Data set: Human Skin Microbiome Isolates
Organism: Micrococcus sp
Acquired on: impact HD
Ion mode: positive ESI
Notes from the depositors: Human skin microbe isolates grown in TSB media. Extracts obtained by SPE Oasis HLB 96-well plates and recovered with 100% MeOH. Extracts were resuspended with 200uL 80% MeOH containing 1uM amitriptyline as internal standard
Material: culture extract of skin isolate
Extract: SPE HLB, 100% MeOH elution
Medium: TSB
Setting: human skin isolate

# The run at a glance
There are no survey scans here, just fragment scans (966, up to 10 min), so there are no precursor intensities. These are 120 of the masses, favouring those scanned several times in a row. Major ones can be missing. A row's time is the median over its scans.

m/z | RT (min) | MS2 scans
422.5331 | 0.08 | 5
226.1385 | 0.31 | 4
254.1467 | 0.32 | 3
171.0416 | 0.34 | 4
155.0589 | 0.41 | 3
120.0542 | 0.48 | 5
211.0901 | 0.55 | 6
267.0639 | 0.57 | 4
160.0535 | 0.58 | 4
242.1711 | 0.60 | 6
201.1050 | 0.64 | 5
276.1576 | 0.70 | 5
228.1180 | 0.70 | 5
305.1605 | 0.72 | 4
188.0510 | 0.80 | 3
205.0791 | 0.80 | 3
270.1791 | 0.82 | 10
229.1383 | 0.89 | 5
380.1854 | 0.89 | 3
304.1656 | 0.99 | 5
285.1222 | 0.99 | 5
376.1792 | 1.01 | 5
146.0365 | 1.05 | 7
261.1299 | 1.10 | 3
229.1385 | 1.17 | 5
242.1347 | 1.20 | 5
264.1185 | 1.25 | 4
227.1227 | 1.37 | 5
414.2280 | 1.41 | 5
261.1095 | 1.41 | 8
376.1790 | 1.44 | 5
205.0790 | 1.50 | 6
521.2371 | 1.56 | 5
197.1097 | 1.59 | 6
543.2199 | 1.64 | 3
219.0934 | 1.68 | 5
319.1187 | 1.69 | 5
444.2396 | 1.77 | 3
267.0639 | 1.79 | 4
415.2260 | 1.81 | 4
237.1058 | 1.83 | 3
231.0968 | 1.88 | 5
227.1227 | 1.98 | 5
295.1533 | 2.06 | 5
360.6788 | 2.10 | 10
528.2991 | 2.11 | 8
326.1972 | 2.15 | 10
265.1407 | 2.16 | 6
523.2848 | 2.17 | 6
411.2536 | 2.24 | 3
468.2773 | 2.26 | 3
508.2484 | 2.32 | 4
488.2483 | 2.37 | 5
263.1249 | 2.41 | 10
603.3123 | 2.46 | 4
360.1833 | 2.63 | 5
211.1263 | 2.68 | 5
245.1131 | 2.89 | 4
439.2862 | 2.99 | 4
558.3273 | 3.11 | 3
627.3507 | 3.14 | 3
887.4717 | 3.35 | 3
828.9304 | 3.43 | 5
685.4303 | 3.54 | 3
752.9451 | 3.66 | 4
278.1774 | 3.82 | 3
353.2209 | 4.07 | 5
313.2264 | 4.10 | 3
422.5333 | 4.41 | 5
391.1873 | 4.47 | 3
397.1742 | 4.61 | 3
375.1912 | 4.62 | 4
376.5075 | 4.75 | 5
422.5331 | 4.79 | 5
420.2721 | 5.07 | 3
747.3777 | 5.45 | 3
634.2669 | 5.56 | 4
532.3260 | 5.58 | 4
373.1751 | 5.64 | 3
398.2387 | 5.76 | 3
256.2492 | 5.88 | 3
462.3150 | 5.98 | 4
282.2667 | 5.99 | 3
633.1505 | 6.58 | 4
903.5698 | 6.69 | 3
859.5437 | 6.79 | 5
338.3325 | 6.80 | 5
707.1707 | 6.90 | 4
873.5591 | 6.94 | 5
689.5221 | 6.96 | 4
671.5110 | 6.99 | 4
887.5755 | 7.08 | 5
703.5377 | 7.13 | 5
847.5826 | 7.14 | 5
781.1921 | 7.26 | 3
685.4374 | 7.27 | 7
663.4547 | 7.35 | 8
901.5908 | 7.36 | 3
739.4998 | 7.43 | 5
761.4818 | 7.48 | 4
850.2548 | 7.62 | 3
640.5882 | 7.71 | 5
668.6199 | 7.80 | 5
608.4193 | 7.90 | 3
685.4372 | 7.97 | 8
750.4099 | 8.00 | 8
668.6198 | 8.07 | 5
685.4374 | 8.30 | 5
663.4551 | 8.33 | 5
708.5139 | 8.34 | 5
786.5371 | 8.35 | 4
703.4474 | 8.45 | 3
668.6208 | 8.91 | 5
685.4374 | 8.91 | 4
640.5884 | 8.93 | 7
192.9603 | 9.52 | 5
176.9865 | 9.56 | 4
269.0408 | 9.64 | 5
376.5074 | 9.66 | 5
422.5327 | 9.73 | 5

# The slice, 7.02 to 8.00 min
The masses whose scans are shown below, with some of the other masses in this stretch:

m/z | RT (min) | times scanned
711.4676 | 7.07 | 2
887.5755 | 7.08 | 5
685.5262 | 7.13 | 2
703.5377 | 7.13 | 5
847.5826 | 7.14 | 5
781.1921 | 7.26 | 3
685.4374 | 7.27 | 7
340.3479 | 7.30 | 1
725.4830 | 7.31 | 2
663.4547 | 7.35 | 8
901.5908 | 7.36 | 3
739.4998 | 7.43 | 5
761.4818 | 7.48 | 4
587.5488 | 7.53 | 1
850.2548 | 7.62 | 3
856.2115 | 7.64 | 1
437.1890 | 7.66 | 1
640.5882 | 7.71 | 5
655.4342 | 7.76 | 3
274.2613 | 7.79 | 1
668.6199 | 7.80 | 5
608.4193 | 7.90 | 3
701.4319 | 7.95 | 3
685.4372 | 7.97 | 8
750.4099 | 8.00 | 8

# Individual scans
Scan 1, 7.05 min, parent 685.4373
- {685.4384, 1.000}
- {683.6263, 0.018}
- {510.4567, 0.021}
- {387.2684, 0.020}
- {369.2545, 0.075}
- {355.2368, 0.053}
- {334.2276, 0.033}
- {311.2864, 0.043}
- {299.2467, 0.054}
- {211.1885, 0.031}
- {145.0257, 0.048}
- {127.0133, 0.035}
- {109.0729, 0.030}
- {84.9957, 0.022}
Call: Best ion formula, uncertain: C37H67O7P2+. This scan alone may not settle the call.

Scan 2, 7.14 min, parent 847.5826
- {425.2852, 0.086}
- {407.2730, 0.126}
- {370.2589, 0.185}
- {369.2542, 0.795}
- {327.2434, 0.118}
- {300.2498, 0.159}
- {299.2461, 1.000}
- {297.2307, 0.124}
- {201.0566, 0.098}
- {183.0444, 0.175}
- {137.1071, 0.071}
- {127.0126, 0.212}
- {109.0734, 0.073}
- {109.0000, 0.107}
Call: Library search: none. Formula: undetermined. By mass alone: 137.1071 C8H13N2+.

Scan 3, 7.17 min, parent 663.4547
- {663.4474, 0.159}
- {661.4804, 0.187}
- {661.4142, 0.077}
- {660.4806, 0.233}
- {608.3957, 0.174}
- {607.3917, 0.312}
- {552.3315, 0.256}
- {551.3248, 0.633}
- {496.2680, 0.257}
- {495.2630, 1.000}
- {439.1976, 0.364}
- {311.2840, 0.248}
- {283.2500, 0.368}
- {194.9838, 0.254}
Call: [M+H]+ of C42H63O4P; best candidate, uncertain: Tris(2,4-di-tert-butylphenyl)phosphate, CC(C)(C)c1ccc(OP(=O)(Oc2ccc(C(C)(C)C)cc2C(C)(C)C)Oc2ccc(C(C)(C)C)cc2C(C)(C)C)c(C(C)(C)C)c1.

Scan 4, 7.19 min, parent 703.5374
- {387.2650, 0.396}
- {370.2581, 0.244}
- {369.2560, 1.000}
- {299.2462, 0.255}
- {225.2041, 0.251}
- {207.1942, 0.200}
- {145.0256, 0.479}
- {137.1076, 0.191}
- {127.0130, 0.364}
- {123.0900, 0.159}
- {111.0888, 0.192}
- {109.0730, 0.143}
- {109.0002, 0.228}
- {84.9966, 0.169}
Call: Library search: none. Formula: undetermined. By mass alone: 137.1076 C8H13N2+.

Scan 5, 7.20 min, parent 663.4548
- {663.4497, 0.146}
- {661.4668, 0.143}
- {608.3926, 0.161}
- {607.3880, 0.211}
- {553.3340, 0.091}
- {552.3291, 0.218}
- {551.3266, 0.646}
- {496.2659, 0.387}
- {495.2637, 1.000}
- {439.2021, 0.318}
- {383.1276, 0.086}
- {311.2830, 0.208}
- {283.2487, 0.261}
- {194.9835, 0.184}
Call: Likely Tris(2,4-di-tert-butylphenyl)phosphate, CC(C)(C)c1ccc(OP(=O)(Oc2ccc(C(C)(C)C)cc2C(C)(C)C)Oc2ccc(C(C)(C)C)cc2C(C)(C)C)c(C(C)(C)C)c1 (C42H63O4P, [M+H]+).

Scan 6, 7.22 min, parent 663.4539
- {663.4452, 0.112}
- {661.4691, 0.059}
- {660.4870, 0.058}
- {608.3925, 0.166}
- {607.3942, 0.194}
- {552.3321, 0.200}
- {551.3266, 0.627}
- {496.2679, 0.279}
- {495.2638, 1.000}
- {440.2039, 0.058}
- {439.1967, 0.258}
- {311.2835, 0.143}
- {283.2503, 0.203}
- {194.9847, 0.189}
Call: Composition C42H64O4P+; not identified further. This scan alone may not settle the call.

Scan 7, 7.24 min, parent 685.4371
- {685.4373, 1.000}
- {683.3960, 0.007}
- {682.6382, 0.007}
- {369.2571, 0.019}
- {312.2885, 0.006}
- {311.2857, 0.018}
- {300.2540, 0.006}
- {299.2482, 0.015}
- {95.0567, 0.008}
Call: Comes out with scan 5, and together they fit one molecule, C42H63O4P, as [M+H]+ there and [M+Na]+ here. Without that clue: Best ion formula, uncertain: C37H67O7P2+. This scan alone may not settle the call.

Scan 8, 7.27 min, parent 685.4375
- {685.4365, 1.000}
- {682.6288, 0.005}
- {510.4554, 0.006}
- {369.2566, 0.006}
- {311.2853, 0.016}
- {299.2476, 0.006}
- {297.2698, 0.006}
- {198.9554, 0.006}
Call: Comes out with scan 5, and the two masses fit one molecule, C42H63O4P, as [M+H]+ there and [M+Na]+ here. From this scan alone: Best ion formula, uncertain: C37H67O7P2+. This scan alone may not settle the call. Estimated probability 0.88.
Assigned peaks:
- 198.9554 = C3H5O6P2+
- 685.4365 = precursor

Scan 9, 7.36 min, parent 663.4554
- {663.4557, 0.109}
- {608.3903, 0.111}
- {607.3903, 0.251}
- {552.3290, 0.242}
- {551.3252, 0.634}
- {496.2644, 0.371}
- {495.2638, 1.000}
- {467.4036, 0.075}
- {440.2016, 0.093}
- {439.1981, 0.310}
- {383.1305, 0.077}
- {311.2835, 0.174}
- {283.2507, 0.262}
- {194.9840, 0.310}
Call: Composition C42H64O4P+; not identified further. This scan alone may not settle the call.

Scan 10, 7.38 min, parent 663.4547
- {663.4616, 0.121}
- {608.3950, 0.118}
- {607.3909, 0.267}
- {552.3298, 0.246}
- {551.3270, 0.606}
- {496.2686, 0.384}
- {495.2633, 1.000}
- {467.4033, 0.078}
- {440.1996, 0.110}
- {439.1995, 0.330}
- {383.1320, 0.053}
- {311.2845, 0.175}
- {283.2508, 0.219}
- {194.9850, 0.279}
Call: Composition C42H64O4P+; not identified further. This scan alone may not settle the call.

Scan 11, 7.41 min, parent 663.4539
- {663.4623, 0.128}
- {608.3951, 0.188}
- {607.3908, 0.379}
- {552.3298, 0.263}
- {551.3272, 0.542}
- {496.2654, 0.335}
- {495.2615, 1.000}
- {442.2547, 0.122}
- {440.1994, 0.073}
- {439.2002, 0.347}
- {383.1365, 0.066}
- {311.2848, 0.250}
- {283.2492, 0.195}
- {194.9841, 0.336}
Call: Composition C42H64O4P+; not identified further. This scan alone may not settle the call.

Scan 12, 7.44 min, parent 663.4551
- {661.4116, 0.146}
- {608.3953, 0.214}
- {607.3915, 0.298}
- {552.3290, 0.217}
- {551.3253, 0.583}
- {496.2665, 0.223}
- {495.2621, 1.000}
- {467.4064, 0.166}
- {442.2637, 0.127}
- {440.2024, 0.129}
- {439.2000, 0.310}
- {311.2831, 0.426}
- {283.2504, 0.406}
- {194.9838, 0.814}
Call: Best ion formula, uncertain: C42H64O4P+.

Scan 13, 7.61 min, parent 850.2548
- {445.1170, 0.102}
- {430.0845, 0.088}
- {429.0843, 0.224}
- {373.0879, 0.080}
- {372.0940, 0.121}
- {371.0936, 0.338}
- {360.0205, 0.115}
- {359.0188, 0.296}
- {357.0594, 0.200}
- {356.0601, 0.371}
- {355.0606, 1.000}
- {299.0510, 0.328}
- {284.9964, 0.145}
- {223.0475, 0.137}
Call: Best ion formula, uncertain: C42H44NO18+. Another ion of the same compound would help confirm this. Estimated probability 0.76.
Assigned peaks:
- 223.0475 = C10H9NO5+•
- 284.9964 = C6H7NO12+•
- 356.0601 = C14H14NO10+
- 357.0594 = C18H13O8+
- 429.0843 = C24H15NO7+•
- 445.1170 = C25H19NO7+•

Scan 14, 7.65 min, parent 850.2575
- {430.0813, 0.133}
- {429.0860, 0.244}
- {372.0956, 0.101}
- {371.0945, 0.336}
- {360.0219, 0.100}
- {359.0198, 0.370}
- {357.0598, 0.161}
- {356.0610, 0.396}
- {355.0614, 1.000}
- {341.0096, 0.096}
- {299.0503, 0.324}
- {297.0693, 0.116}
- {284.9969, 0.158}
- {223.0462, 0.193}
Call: Best ion formula, uncertain: C42H44NO18+. Another ion of the same compound would help confirm this. Estimated probability 0.78.
Assigned peaks:
- 284.9969 = C6H7NO12+•
- 356.0610 = C14H14NO10+
- 357.0598 = C18H13O8+
- 429.0860 = C14H21O15+
- 430.0813 = C13H20NO15+

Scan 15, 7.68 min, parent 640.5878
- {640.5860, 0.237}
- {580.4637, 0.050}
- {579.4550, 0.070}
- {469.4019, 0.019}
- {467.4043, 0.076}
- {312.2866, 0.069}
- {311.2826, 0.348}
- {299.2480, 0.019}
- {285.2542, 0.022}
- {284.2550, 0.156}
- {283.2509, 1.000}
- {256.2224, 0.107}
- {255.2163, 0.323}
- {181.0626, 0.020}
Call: Best ion formula, uncertain: C39H78NO5+. Estimated probability 0.69.

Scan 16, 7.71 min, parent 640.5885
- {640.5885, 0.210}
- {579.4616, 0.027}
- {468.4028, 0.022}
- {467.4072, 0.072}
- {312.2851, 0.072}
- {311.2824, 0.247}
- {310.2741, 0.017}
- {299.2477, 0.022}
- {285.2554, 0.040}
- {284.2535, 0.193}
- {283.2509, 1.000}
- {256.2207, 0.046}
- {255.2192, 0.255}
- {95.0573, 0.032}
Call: Best ion formula, uncertain: C39H78NO5+. Estimated probability 0.69.

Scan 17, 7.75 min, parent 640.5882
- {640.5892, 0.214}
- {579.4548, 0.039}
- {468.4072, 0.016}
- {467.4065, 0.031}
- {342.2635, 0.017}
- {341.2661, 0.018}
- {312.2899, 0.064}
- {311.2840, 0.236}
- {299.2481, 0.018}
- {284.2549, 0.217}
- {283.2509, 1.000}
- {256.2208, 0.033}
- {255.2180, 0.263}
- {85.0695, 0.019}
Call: Best ion formula, uncertain: C39H78NO5+. Estimated probability 0.69.

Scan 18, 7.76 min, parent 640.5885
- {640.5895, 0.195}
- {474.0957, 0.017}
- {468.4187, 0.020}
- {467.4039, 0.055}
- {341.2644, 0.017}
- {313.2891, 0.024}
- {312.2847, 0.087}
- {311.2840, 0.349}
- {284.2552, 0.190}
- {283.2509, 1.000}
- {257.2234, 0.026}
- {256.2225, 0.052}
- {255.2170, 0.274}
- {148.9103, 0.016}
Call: Best ion formula, uncertain: C39H78NO5+. Estimated probability 0.69.

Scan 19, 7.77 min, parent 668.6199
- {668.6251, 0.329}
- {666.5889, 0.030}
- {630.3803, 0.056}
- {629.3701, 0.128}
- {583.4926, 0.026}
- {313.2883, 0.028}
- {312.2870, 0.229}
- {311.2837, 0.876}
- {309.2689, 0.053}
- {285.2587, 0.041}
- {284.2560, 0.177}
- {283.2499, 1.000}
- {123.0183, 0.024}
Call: Best ion formula, uncertain: C41H82NO5+. This spectrum alone may not be enough to confirm it.

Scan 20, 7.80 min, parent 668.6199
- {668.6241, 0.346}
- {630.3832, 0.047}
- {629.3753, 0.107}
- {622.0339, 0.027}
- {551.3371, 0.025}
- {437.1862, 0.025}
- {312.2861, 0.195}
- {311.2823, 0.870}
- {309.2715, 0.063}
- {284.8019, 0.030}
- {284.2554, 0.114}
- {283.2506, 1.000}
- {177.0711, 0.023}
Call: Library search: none. Tentative formulas, best first: C41H82NO5+, score 0.36.

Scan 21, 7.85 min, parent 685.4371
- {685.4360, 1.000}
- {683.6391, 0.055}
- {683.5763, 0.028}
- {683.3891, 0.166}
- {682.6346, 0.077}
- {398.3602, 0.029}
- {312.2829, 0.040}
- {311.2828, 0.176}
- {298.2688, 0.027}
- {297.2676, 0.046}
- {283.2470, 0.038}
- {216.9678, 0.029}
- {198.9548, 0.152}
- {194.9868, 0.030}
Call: Composition C42H63NaO4P+; not identified further. Another ion of the same compound would help confirm this.

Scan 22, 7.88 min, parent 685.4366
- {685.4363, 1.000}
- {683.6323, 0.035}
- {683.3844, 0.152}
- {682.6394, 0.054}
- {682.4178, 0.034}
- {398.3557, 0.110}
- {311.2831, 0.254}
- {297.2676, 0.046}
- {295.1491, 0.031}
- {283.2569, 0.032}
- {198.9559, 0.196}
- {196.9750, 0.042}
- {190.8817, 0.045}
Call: Composition C42H63NaO4P+; not identified further. Another ion of the same compound would help confirm this.

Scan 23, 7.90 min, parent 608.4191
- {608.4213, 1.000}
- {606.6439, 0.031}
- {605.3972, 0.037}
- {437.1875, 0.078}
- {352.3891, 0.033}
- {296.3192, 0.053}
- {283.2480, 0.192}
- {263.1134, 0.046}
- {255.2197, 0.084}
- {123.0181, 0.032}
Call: Best ion formula, uncertain: C31H64NO6P2+. This scan alone may not settle the call.

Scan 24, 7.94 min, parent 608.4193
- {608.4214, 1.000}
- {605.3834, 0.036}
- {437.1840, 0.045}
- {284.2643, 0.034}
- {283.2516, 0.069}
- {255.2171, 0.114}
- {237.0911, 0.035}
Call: Best ion formula, uncertain: C31H64NO6P2+. This scan alone may not settle the call.

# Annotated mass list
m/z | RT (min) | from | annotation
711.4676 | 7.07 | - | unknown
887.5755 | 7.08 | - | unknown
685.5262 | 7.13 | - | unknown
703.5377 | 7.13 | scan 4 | unknown
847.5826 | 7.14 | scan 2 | unknown
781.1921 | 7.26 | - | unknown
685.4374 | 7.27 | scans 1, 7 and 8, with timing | tentatively C37H67O7P2+, though it may just be [M+Na]+ of the molecule that gives 663.4547 (likely Tris(2,4-di-tert-butylphenyl)phosphate), usually a lab contaminant
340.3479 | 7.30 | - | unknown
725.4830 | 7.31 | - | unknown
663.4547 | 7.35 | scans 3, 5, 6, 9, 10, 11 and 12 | likely Tris(2,4-di-tert-butylphenyl)phosphate, C42H63O4P [M+H]+, usually a lab contaminant
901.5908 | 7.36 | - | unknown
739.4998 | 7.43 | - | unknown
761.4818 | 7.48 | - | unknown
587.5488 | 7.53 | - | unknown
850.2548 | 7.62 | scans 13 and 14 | tentatively C42H44NO18+
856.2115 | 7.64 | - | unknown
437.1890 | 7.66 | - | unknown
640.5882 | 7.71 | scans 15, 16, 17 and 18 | tentatively C39H78NO5+
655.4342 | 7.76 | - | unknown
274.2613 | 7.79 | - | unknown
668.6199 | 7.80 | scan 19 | tentatively C41H82NO5+
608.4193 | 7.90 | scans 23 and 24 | tentatively C31H64NO6P2+
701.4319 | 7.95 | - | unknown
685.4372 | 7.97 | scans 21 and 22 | probably C42H63NaO4P+
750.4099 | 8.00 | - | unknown